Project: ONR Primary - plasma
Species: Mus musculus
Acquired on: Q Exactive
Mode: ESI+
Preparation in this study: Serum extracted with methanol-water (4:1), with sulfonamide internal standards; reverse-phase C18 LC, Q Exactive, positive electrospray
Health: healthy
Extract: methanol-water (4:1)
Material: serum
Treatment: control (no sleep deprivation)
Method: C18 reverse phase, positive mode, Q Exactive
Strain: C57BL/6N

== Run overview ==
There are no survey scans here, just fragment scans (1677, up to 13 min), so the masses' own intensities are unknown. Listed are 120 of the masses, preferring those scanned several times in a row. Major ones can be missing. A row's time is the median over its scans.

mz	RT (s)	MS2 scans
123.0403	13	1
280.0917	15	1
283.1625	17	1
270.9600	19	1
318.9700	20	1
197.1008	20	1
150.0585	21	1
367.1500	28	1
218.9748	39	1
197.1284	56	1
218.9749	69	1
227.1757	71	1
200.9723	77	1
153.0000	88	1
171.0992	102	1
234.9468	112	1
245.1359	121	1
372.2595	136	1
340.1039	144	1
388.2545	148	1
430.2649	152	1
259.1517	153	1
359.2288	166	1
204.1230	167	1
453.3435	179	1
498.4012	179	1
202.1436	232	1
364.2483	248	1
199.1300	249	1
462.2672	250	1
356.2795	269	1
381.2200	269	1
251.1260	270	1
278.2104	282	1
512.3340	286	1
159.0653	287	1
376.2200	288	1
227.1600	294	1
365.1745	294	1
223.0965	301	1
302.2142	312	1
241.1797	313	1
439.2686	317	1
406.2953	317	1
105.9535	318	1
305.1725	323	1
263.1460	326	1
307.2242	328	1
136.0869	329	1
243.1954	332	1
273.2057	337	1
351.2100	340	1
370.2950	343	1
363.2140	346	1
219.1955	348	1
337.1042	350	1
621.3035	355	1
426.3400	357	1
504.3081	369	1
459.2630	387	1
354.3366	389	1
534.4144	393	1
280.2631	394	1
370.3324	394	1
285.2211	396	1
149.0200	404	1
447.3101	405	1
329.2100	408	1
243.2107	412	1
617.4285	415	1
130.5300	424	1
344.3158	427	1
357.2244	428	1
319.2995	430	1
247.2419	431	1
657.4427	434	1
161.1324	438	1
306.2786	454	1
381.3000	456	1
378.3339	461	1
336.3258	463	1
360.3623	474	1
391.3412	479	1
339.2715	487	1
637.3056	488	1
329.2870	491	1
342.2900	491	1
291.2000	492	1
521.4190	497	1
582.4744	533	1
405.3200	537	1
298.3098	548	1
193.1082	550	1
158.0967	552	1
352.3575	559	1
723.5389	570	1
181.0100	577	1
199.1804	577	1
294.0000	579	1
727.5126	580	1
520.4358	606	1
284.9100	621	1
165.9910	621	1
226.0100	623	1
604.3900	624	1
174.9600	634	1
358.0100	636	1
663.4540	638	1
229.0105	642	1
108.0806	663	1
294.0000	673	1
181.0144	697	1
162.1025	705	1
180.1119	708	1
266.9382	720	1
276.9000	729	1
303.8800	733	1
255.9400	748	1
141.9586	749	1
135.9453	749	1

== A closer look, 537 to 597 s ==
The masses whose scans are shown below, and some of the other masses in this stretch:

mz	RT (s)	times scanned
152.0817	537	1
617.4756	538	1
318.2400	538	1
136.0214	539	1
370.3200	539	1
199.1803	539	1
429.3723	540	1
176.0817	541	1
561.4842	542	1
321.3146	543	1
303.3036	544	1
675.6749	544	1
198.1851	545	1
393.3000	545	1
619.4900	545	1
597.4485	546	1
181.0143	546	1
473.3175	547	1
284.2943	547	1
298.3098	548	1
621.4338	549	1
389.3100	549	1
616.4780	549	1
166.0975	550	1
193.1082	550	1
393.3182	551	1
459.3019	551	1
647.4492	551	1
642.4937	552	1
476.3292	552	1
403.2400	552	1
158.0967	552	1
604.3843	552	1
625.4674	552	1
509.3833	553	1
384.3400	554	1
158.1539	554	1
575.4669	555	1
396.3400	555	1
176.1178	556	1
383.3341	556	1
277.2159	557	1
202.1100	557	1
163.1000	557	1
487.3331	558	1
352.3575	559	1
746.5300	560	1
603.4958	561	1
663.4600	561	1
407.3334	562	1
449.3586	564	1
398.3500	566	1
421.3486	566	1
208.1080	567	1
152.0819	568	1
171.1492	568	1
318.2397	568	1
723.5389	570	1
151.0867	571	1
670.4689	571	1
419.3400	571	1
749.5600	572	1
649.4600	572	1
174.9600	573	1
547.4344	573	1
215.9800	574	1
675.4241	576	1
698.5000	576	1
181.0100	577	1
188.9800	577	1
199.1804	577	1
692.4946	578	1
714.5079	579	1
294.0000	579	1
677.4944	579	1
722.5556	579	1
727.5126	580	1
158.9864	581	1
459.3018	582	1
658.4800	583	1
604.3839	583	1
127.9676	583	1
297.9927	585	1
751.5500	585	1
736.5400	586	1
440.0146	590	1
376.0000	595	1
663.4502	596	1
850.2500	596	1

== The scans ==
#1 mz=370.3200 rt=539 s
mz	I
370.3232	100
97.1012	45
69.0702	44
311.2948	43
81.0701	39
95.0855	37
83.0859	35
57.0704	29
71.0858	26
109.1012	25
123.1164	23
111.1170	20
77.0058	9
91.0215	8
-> Fragments with one fitting formula: 123.1164 C9H15+, 111.1170 C8H15+, 109.1012 C8H13+, 97.1012 C7H13+, 95.0855 C7H11+, 83.0859 C6H11+, 81.0701 C6H9+, 71.0858 C5H11+, 69.0702 C5H9+, 57.0704 C4H9+. Formula: undetermined. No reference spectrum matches.

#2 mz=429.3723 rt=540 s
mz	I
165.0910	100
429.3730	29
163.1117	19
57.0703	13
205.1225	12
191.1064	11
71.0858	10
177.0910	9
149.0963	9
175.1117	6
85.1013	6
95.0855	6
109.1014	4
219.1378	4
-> Ion formula C29H49O2+; adduct and structure open. Likely class: Prenol lipids.
Peaks:
- 57.0703 = C4H9+
- 71.0858 = C5H11+
- 85.1013 = C6H13+
- 95.0855 = C7H11+
- 109.1014 = C8H13+
- 149.0963 = C10H13O+
- 163.1117 = C11H15O+
- 165.0910 = C10H13O2+
- 175.1117 = C12H15O+
- 177.0910 = C11H13O2+
- 191.1064 = C12H15O2+
- 205.1225 = C13H17O2+
- 219.1378 = C14H19O2+
- 429.3730 = C29H49O2+ (precursor)

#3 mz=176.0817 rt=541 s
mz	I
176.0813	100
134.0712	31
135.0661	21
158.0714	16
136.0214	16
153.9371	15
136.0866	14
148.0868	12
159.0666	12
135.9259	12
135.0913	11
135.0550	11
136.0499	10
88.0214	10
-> Ion formula C9H10N3O+; adduct and structure open.
Peaks:
- 134.0712 = C7H8N3+ (C2H2O lost)
- 135.0550 = C7H7N2O+ (C2H3N lost)
- 136.0499 = C6H6N3O+ (C3H4 lost)
- 148.0868 = C8H10N3+ (CO lost)
- 158.0714 = C9H8N3+ (H2O lost)
- 176.0813 = C9H10N3O+ (precursor)

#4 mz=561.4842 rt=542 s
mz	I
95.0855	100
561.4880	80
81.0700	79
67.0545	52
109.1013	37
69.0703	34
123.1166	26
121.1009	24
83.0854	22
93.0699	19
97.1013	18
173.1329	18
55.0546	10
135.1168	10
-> Ion formula C36H65O4+; adduct and structure open.
Peaks:
- 55.0546 = C4H7+
- 67.0545 = C5H7+
- 69.0703 = C5H9+
- 81.0700 = C6H9+
- 83.0854 = C6H11+
- 93.0699 = C7H9+
- 95.0855 = C7H11+
- 97.1013 = C7H13+
- 109.1013 = C8H13+
- 121.1009 = C9H13+
- 123.1166 = C9H15+
- 135.1168 = C10H15+
- 173.1329 = C13H17+
- 561.4880 = C36H65O4+ (precursor)
Possible structures for C36H66O5 [M+H-H2O]+ (probability):
- CCCCCCC(O)CC=CCCCCCCCC(=O)OC(=O)CCCCCCCC=CCC(O)CCCCCC: 0.04
- CCCCCC=CCC(CCCCCCCCC(=O)O)OC(CC=CCCCCC)CCCCCCCCC(=O)O: 0.04
- CCCCCCC(CC=CCCCCCCCC(=O)O)OC(CC=CCCCCCCCC(=O)O)CCCCCC: 0.04
- CCCCCCC(O)CC=CCCCCCCCC(=O)OC(CC=CCCCCCCCC(=O)O)CCCCCC: 0.03
- other: 0.85

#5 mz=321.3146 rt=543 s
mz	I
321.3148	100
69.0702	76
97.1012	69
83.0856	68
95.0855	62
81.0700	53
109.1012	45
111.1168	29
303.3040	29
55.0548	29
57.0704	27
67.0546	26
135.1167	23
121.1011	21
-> Ion formula C22H41O+; adduct and structure open. Likely class: Fatty Acyls. May be an in-source fragment.
Peaks:
- 55.0548 = C4H7+
- 57.0704 = C4H9+
- 67.0546 = C5H7+
- 69.0702 = C5H9+
- 81.0700 = C6H9+
- 83.0856 = C6H11+
- 95.0855 = C7H11+
- 97.1012 = C7H13+
- 109.1012 = C8H13+
- 111.1168 = C8H15+
- 121.1011 = C9H13+
- 135.1167 = C10H15+
- 303.3040 = C22H39+ (H2O lost)
- 321.3148 = C22H41O+ (precursor)

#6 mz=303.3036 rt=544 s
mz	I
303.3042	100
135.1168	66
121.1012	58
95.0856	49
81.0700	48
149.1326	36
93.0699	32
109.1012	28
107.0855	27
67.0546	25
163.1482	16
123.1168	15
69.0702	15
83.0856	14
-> Ion formula C22H39+; adduct and structure open.
Peaks:
- 67.0546 = C5H7+
- 69.0702 = C5H9+
- 81.0700 = C6H9+
- 83.0856 = C6H11+
- 93.0699 = C7H9+
- 95.0856 = C7H11+
- 107.0855 = C8H11+
- 109.1012 = C8H13+
- 121.1012 = C9H13+
- 123.1168 = C9H15+
- 135.1168 = C10H15+
- 149.1326 = C11H17+
- 163.1482 = C12H19+
- 303.3042 = C22H39+ (precursor)
Possible structures for C22H40O [M+H-H2O]+ (probability):
- 2-ethyl-3-[(2Z,5Z)-octadeca-2,5-dienyl]oxirane, CCCCCCCCCCCCC=CCC=CCC1OC1CC: 0.05
- CCC=CCC=CCC=CC(O)CCCCCCCCCCC (in silico): 0.03
- 2-dodecyl-3-[(2Z,5Z)-octa-2,5-dienyl]oxirane, CCC=CCC=CCC1OC1CCCCCCCCCCCC: 0.03
- other: 0.89

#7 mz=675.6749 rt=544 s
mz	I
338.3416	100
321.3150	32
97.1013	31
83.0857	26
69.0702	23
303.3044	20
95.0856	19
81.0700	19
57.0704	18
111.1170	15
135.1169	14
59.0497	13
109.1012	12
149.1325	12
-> Ion formula C44H87N2O2+; adduct and structure open. Likely class: Fatty Acyls.
Peaks:
- 57.0704 = C4H9+
- 59.0497 = C3H7O+
- 69.0702 = C5H9+
- 81.0700 = C6H9+
- 83.0857 = C6H11+
- 95.0856 = C7H11+
- 97.1013 = C7H13+
- 109.1012 = C8H13+
- 111.1170 = C8H15+
- 135.1169 = C10H15+
- 149.1325 = C11H17+
- 303.3044 = C22H39+
- 321.3150 = C22H41O+
- 338.3416 = C22H44NO+

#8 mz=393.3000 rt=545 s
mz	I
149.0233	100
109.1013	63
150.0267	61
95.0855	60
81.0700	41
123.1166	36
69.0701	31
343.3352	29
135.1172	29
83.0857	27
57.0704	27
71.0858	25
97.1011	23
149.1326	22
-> Ion formula C24H41O4+; adduct and structure open.
Peaks:
- 57.0704 = C4H9+
- 69.0701 = C5H9+
- 71.0858 = C5H11+
- 81.0700 = C6H9+
- 83.0857 = C6H11+
- 95.0855 = C7H11+
- 97.1011 = C7H13+
- 109.1013 = C8H13+
- 123.1166 = C9H15+
- 135.1172 = C10H15+
- 149.0233 = C8H5O3+
- 149.1326 = C11H17+

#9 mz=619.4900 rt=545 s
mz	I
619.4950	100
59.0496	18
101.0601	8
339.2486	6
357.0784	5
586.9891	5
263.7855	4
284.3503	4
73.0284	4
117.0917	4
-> Fragments with one fitting formula: 101.0601 C5H9O2+, 73.0284 C3H5O2+, 59.0496 C3H7O+. Formula: undetermined. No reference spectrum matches.

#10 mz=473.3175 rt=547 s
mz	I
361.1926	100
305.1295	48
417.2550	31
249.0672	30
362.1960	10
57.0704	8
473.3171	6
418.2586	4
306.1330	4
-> C29H46O3P+; most likely C29H45O3P as [M+H]+. No structure assigned. Likely class: Benzene and substituted derivatives.
Peaks:
- 57.0704 = C4H9+
- 249.0672 = C13H14O3P+
- 305.1295 = C17H22O3P+
- 361.1926 = C21H30O3P+
- 417.2550 = C25H38O3P+ (C4H8 lost)
- 473.3171 = C29H46O3P+ (precursor)
Possible structures for C29H45O3P [M+H]+ (probability):
- CC(C)(C)c1ccc(OP(C)(=O)Oc2ccc(C(C)(C)C)cc2C(C)(C)C)c(C(C)(C)C)c1: 0.25
- bis(2,4-ditert-butylphenyl) methyl phosphite, COP(Oc1ccc(C(C)(C)C)cc1C(C)(C)C)Oc1ccc(C(C)(C)C)cc1C(C)(C)C: 0.14
- Cc1cc(C(C)(C)C)c(OP(O)Oc2ccc(C(C)(C)C)cc2C(C)(C)C)c(C(C)(C)C)c1: 0.11
- other: 0.50

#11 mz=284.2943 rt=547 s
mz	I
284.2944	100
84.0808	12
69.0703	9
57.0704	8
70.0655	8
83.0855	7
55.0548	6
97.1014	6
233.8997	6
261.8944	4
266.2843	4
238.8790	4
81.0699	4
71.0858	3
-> C18H38NO+; most likely C18H37NO as [M+H]+. No structure assigned.
Peaks:
- 55.0548 = C4H7+
- 57.0704 = C4H9+
- 69.0703 = C5H9+
- 70.0655 = C4H8N+
- 71.0858 = C5H11+
- 81.0699 = C6H9+
- 83.0855 = C6H11+
- 84.0808 = C5H10N+
- 97.1014 = C7H13+
- 266.2843 = C18H36N+ (H2O lost)
- 284.2944 = C18H38NO+ (precursor)
Possible structures for C18H37NO [M+H]+ (probability):
- N-octadecylidenehydroxylamine, CCCCCCCCCCCCCCCCCC=NO: 0.18
- other: 0.82

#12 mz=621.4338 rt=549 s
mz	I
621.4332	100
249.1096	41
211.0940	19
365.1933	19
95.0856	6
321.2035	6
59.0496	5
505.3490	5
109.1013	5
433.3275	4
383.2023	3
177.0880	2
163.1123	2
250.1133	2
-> C34H62NaO8+; most likely C34H62O8 as [M+Na]+. No structure assigned.
Peaks:
- 59.0496 = C3H7O+
- 95.0856 = C7H11+
- 109.1013 = C8H13+
- 177.0880 = C9H14NaO2+
- 211.0940 = C9H16NaO4+
- 249.1096 = C12H18NaO4+
- 321.2035 = C17H30NaO4+
- 365.1933 = C18H30NaO6+
- 433.3275 = C25H46NaO4+
- 505.3490 = C28H50NaO6+
- 621.4332 = C34H62NaO8+ (precursor)

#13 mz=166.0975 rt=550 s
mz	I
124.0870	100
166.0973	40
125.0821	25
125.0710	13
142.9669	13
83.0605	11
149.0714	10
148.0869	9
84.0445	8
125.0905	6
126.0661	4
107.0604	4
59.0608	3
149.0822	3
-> C8H12N3O+; most likely C8H11N3O as [M+H]+. No structure assigned.
Peaks:
- 83.0605 = C4H7N2+ (C4H5NO lost)
- 84.0445 = C4H6NO+ (C4H6N2 lost)
- 124.0870 = C6H10N3+ (C2H2O lost)
- 125.0710 = C6H9N2O+ (C2H3N lost)
- 126.0661 = C5H8N3O+ (C3H4 lost)
- 148.0869 = C8H10N3+ (H2O lost)
- 149.0714 = C8H9N2O+ (NH3 lost)
- 166.0973 = C8H12N3O+ (precursor)
Possible structures for C8H11N3O [M+H]+ (probability):
- N-(2,5-dimethylpyrimidin-4-yl)acetamide, CC(=O)Nc1nc(C)ncc1C (in silico): 0.09
- CC(=O)Nc1cnc(C)nc1C (in silico): 0.04
- CC(=O)Nc1nc(C)cnc1C (in silico): 0.04
- other: 0.83

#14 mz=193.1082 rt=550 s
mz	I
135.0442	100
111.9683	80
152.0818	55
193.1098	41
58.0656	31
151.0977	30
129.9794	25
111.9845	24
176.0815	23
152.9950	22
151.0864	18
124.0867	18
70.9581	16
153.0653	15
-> Tentative composition C9H13N4O+. This ion alone may not settle the call.

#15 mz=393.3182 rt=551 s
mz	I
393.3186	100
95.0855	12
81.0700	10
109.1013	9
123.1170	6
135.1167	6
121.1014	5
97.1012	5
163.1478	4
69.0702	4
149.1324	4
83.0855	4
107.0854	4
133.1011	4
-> Tentative formulas, best first: C25H45OS+ 0.53. Assuming C25H45OS+: assigned ions: 163.1478 C12H19+, 149.1324 C11H17+, 135.1167 C10H15+, 133.1011 C10H13+, 123.1170 C9H15+, 121.1014 C9H13+, 109.1013 C8H13+, 107.0854 C8H11+, 97.1012 C7H13+, 95.0855 C7H11+, 83.0855 C6H11+, 81.0700 C6H9+, 69.0702 C5H9+. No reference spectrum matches.

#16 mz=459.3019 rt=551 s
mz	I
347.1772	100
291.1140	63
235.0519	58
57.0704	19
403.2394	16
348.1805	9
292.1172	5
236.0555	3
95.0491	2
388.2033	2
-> C28H44O3P+; most likely C28H43O3P as [M+H]+. No structure assigned. Likely class: Benzene and substituted derivatives.
Peaks:
- 57.0704 = C4H9+
- 235.0519 = C12H12O3P+
- 291.1140 = C16H20O3P+
- 347.1772 = C20H28O3P+
- 403.2394 = C24H36O3P+ (C4H8 lost)
Possible structures for C28H43O3P [M+H]+ (probability):
- bis(2,4-ditert-butylphenyl) hydrogen phosphite, CC(C)(C)c1ccc(OP(O)Oc2ccc(C(C)(C)C)cc2C(C)(C)C)c(C(C)(C)C)c1: 0.31
- bis(3,5-ditert-butylphenyl) hydrogen phosphite, CC(C)(C)c1cc(OP(O)Oc2cc(C(C)(C)C)cc(C(C)(C)C)c2)cc(C(C)(C)C)c1: 0.03
- bis(3,4-ditert-butylphenyl) hydrogen phosphite, CC(C)(C)c1ccc(OP(O)Oc2ccc(C(C)(C)C)c(C(C)(C)C)c2)cc1C(C)(C)C: 0.03
- other: 0.63

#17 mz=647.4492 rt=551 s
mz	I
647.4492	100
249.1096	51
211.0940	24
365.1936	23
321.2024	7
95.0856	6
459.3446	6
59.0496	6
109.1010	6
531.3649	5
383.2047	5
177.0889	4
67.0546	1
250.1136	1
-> C36H64NaO8+; most likely C36H64O8 as [M+Na]+. No structure assigned.
Peaks:
- 59.0496 = C3H7O+
- 95.0856 = C7H11+
- 109.1010 = C8H13+
- 177.0889 = C9H14NaO2+
- 211.0940 = C9H16NaO4+
- 249.1096 = C12H18NaO4+
- 365.1936 = C18H30NaO6+
- 383.2047 = C18H32NaO7+
- 459.3446 = C27H48NaO4+
- 531.3649 = C30H52NaO6+
- 647.4492 = C36H64NaO8+ (precursor)

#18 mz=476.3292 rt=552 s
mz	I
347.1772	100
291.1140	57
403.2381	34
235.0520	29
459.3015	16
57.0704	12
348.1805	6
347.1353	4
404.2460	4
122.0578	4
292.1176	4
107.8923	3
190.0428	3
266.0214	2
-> Comes out with scan 16, and together they fit one molecule, C28H43O3P, as [M+H]+ there and [M+NH4]+ here. [M+NH4]+ of C28H43O3P; best candidate, uncertain: bis(2,4-ditert-butylphenyl) hydrogen phosphite, CC(C)(C)c1ccc(OP(O)Oc2ccc(C(C)(C)C)cc2C(C)(C)C)c(C(C)(C)C)c1. Likely class: Benzene and substituted derivatives.
Peaks:
- 57.0704 = C4H9+
- 235.0520 = C12H12O3P+
- 291.1140 = C16H20O3P+
- 347.1772 = C20H28O3P+
- 459.3015 = C28H44O3P+ (NH3 lost)
Possible structures for C28H43O3P [M+NH4]+ (probability):
- bis(2,4-ditert-butylphenyl) hydrogen phosphite, CC(C)(C)c1ccc(OP(O)Oc2ccc(C(C)(C)C)cc2C(C)(C)C)c(C(C)(C)C)c1: 0.58
- other: 0.42

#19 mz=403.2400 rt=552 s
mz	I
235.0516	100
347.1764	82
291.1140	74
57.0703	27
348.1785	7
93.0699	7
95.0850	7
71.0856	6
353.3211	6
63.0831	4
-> C24H36O3P+; most likely C24H35O3P as [M+H]+. No structure assigned. Likely class: Benzene and substituted derivatives.
Peaks:
- 57.0703 = C4H9+
- 71.0856 = C5H11+
- 93.0699 = C7H9+
- 95.0850 = C7H11+
- 235.0516 = C12H12O3P+
- 291.1140 = C16H20O3P+
- 347.1764 = C20H28O3P+ (C4H8 lost)
Possible structures for C24H35O3P [M+H]+ (probability):
- CC(C)(C)c1ccc(OP(O)Oc2ccc(C(C)(C)C)cc2C(C)(C)C)cc1: 0.12
- CC(C)(C)c1ccc(OP(O)Oc2ccccc2C(C)(C)C)c(C(C)(C)C)c1: 0.09
- CCCCOP(Oc1ccc(C(C)(C)C)cc1)Oc1ccc(C(C)(C)C)cc1 (in silico): 0.04
- other: 0.75

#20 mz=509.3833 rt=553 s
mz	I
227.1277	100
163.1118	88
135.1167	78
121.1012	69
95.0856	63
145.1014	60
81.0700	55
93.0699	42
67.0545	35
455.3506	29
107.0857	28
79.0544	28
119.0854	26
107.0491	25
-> C30H53O6+; most likely C30H52O6 as [M+H]+. No structure assigned. Likely class: Fatty Acyls.
Peaks:
- 67.0545 = C5H7+
- 79.0544 = C6H7+
- 81.0700 = C6H9+
- 93.0699 = C7H9+
- 95.0856 = C7H11+
- 107.0491 = C7H7O+
- 107.0857 = C8H11+
- 119.0854 = C9H11+
- 121.1012 = C9H13+
- 135.1167 = C10H15+
- 145.1014 = C11H13+
- 163.1118 = C11H15O+
- 227.1277 = C12H19O4+
- 455.3506 = C30H47O3+ (3 H2O lost)

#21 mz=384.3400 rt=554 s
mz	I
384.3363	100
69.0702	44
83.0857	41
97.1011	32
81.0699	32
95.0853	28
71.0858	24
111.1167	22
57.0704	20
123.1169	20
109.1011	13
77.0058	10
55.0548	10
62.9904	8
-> Fragments with one fitting formula: 123.1169 C9H15+, 111.1167 C8H15+, 109.1011 C8H13+, 97.1011 C7H13+, 95.0853 C7H11+, 83.0857 C6H11+, 81.0699 C6H9+, 71.0858 C5H11+, 69.0702 C5H9+, 57.0704 C4H9+, 55.0548 C4H7+. Formula: undetermined. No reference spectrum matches.

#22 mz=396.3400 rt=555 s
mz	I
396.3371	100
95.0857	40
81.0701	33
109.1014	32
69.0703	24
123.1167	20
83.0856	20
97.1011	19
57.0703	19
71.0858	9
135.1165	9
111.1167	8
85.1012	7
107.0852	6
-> Tentative formulas, best first: C23H46N3S+ 0.60. Top candidate: [M+H]+ of C23H45N3S. Assuming C23H46N3S+: fragment formulas: 135.1165 C10H15+, 123.1167 C9H15+, 111.1167 C8H15+, 109.1014 C8H13+, 107.0852 C8H11+, 97.1011 C7H13+, 95.0857 C7H11+, 85.1012 C6H13+, 83.0856 C6H11+, 81.0701 C6H9+, 71.0858 C5H11+, 69.0703 C5H9+, 57.0703 C4H9+. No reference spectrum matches.

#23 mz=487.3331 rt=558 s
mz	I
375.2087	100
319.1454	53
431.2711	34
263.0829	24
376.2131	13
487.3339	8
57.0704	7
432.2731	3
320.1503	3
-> C30H48O3P+; most likely C30H47O3P as [M+H]+. No structure assigned. Likely class: Benzene and substituted derivatives.
Peaks:
- 57.0704 = C4H9+
- 263.0829 = C14H16O3P+
- 319.1454 = C18H24O3P+
- 375.2087 = C22H32O3P+
- 431.2711 = C26H40O3P+ (C4H8 lost)
- 487.3339 = C30H48O3P+ (precursor)
Possible structures for C30H47O3P [M+H]+ (probability):
- CCP(=O)(Oc1ccc(C(C)(C)C)cc1C(C)(C)C)Oc1ccc(C(C)(C)C)cc1C(C)(C)C (in silico): 0.08
- bis(2,4-ditert-butyl-6-methylphenyl) hydrogen phosphite, Cc1cc(C(C)(C)C)cc(C(C)(C)C)c1OP(O)Oc1c(C)cc(C(C)(C)C)cc1C(C)(C)C: 0.06
- bis(2,4-ditert-butylphenyl) ethyl phosphite, CCOP(Oc1ccc(C(C)(C)C)cc1C(C)(C)C)Oc1ccc(C(C)(C)C)cc1C(C)(C)C: 0.04
- bis(2,6-ditert-butyl-4-methylphenyl) hydrogen phosphite, Cc1cc(C(C)(C)C)c(OP(O)Oc2c(C(C)(C)C)cc(C)cc2C(C)(C)C)c(C(C)(C)C)c1: 0.04
- other: 0.78

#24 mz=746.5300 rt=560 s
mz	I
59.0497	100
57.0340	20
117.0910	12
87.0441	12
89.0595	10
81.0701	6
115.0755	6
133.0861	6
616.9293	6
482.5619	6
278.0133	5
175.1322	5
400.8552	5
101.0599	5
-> Fragments with one fitting formula: 133.0861 C6H13O3+, 117.0910 C6H13O2+, 115.0755 C6H11O2+, 101.0599 C5H9O2+, 89.0595 C4H9O2+, 87.0441 C4H7O2+, 81.0701 C6H9+, 59.0497 C3H7O+, 57.0340 C3H5O+. Formula: undetermined. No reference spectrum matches.

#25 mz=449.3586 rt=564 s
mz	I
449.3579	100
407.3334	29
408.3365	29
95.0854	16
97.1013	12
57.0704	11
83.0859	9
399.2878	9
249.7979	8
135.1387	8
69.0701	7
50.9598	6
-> Ion formula C26H50NaO4+; adduct and structure open. This scan alone may not settle the call.

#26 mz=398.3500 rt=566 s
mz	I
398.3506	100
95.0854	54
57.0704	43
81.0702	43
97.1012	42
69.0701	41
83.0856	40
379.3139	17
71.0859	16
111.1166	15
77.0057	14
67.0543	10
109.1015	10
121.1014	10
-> Fragments with one fitting formula: 121.1014 C9H13+, 111.1166 C8H15+, 109.1015 C8H13+, 97.1012 C7H13+, 95.0854 C7H11+, 83.0856 C6H11+, 81.0702 C6H9+, 71.0859 C5H11+, 69.0701 C5H9+, 67.0543 C5H7+, 57.0704 C4H9+. Formula: undetermined. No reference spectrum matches.

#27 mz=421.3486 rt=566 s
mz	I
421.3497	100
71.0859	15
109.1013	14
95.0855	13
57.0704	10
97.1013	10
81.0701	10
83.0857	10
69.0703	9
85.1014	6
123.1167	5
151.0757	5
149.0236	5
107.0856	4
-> Fragments with one fitting formula: 151.0757 C9H11O2+, 123.1167 C9H15+, 109.1013 C8H13+, 107.0856 C8H11+, 97.1013 C7H13+, 95.0855 C7H11+, 85.1014 C6H13+, 83.0857 C6H11+, 81.0701 C6H9+, 71.0859 C5H11+, 69.0703 C5H9+, 57.0704 C4H9+. Formula: undetermined. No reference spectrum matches.

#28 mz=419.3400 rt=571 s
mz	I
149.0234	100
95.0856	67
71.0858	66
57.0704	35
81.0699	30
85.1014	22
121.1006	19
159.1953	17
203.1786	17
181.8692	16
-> Fragments with one fitting formula: 121.1006 C9H13+, 95.0856 C7H11+, 85.1014 C6H13+, 81.0699 C6H9+, 71.0858 C5H11+, 57.0704 C4H9+. Formula: undetermined. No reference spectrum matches.

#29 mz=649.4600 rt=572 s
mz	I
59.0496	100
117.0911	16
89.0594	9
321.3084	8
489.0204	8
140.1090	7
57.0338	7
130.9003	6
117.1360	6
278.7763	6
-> Fragments with one fitting formula: 117.0911 C6H13O2+, 89.0594 C4H9O2+, 59.0496 C3H7O+, 57.0338 C3H5O+. Tentative formulas, best first: C45H61O3+ 0.23. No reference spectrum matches.

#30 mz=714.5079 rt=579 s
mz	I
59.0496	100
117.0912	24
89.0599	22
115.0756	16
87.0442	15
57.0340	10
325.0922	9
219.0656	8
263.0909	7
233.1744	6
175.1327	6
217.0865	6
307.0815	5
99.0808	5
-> Fragments with one fitting formula: 117.0912 C6H13O2+, 115.0756 C6H11O2+, 99.0808 C6H11O+, 89.0599 C4H9O2+, 87.0442 C4H7O2+, 59.0496 C3H7O+, 57.0340 C3H5O+. Commonly read as 89.0599 (polyethylene glycol unit), though other structures fit. Formula: undetermined. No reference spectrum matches.

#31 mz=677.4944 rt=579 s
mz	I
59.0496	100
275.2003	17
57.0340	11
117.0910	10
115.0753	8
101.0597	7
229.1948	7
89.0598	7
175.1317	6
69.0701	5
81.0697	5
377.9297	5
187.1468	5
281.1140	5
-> Fragments with one fitting formula: 117.0910 C6H13O2+, 115.0753 C6H11O2+, 101.0597 C5H9O2+, 89.0598 C4H9O2+, 81.0697 C6H9+, 69.0701 C5H9+, 59.0496 C3H7O+, 57.0340 C3H5O+. Tentative formulas, best first: C35H69N2O10+ 0.24; C38H70NaO8+ 0.11. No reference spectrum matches.

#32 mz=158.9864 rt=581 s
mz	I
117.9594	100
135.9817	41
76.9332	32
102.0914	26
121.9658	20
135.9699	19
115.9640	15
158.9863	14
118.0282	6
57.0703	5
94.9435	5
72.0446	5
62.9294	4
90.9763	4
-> Reads as inorganic or metal-containing ion.

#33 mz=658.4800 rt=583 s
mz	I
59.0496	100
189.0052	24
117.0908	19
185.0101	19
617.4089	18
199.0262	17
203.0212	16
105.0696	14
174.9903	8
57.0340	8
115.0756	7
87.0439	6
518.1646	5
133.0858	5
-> Fragments with one fitting formula: 133.0858 C6H13O3+, 117.0908 C6H13O2+, 115.0756 C6H11O2+, 105.0696 C8H9+, 87.0439 C4H7O2+, 59.0496 C3H7O+, 57.0340 C3H5O+. Tentative formulas, best first: C36H69NO7P+ 0.44. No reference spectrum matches.

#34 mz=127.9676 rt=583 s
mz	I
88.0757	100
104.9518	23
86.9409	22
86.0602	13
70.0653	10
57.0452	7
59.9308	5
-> Formula: undetermined. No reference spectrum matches.

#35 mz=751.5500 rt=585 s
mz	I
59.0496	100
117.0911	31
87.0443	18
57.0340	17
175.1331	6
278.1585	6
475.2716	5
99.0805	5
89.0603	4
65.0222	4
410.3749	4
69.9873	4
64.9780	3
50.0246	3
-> Fragments with one fitting formula: 117.0911 C6H13O2+, 99.0805 C6H11O+, 87.0443 C4H7O2+, 59.0496 C3H7O+, 57.0340 C3H5O+. Formula: undetermined. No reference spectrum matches.

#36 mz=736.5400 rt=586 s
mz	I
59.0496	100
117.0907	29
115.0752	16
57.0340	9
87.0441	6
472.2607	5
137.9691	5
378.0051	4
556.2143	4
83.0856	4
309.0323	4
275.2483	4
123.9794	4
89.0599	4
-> Fragments with one fitting formula: 117.0907 C6H13O2+, 115.0752 C6H11O2+, 87.0441 C4H7O2+, 59.0496 C3H7O+, 57.0340 C3H5O+. Formula: undetermined. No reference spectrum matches.

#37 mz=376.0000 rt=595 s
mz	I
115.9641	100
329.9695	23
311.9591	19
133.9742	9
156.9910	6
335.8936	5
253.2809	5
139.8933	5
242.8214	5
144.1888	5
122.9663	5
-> Reads as inorganic or metal-containing ion.

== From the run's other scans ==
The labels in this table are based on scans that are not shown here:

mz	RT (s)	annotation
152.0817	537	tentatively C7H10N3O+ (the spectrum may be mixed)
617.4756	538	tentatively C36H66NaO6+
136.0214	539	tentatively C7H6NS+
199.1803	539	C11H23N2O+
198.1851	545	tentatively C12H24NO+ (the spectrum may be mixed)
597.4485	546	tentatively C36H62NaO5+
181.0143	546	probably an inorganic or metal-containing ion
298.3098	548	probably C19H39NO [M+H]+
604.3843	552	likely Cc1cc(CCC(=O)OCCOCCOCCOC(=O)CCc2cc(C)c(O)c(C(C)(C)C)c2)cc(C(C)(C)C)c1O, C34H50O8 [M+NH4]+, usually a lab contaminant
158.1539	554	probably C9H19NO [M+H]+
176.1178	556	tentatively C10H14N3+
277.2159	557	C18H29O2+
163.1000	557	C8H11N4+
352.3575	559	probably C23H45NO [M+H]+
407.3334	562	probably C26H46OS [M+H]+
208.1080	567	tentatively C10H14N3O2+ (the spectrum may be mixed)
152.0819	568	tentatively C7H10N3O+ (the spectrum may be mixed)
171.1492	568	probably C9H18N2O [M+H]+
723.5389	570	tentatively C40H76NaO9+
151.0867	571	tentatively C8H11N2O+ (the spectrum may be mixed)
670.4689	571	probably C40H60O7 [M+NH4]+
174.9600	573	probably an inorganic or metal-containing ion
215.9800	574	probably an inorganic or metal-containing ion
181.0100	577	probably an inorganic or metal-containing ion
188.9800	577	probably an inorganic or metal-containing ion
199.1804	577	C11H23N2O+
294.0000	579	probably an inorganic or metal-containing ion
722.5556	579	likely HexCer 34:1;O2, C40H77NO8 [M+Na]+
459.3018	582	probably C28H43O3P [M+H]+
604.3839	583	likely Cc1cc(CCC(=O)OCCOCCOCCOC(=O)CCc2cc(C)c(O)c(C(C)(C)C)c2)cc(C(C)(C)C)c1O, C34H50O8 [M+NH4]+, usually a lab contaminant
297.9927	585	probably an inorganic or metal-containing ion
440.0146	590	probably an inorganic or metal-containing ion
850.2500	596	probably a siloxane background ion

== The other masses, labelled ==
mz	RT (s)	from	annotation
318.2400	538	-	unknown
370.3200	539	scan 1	unknown
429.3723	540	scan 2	C29H49O2+
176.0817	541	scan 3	C9H10N3O+
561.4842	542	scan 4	C36H65O4+
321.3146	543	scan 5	C22H41O+
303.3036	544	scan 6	C22H39+
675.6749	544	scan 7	C44H87N2O2+
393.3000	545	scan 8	C24H41O4+
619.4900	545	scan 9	unknown
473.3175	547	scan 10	probably C29H45O3P [M+H]+
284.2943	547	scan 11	probably C18H37NO [M+H]+
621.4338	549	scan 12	probably C34H62O8 [M+Na]+
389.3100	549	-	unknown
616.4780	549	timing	probably [M+NH4]+ of the molecule that gives 621.4338 (C34H62O8)
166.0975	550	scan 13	probably C8H11N3O [M+H]+
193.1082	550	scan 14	tentatively C9H13N4O+
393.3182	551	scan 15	unknown
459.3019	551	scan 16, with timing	probably [M+H]+ of the molecule that gives 476.3292 (C28H43O3P), usually a lab contaminant
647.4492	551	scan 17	probably C36H64O8 [M+Na]+
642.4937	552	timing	probably [M+NH4]+ of the molecule that gives 647.4492 (C36H64O8)
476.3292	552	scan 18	tentatively bis(2,4-ditert-butylphenyl) hydrogen phosphite, C28H43O3P [M+NH4]+, usually a lab contaminant
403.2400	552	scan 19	probably C24H35O3P [M+H]+
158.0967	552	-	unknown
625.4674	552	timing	probably [M+H]+ of the molecule that gives 647.4492 (C36H64O8)
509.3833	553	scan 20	probably C30H52O6 [M+H]+
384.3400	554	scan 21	unknown
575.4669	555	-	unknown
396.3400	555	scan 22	unknown
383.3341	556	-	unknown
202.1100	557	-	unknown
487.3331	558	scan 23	probably C30H47O3P [M+H]+
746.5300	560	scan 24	unknown
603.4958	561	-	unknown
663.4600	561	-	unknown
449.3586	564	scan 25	probably C26H50NaO4+
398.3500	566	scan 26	unknown
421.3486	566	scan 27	unknown
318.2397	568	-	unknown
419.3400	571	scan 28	unknown
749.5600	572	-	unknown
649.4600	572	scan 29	unknown
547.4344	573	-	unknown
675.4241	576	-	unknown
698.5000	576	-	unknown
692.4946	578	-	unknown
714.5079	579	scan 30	unknown
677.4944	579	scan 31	unknown
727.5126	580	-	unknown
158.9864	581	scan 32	probably an inorganic or metal-containing ion
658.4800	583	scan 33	unknown
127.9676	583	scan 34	unknown
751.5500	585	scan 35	unknown
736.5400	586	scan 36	unknown
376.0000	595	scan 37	probably an inorganic or metal-containing ion
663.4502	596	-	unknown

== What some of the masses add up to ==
- At 549 s, 2 masses probably come from one molecule, C34H62O8: 621.4338 [M+Na]+ and 616.4780 [M+NH4]+.
- At 551 s, 3 masses probably come from one molecule, C36H64O8: 647.4492 [M+Na]+, 625.4674 [M+H]+ and 642.4937 [M+NH4]+.
- At 552 s, 2 masses probably come from one molecule, tentatively bis(2,4-ditert-butylphenyl) hydrogen phosphite (C28H43O3P), usually a lab contaminant: 476.3292 [M+NH4]+ and 459.3019 [M+H]+.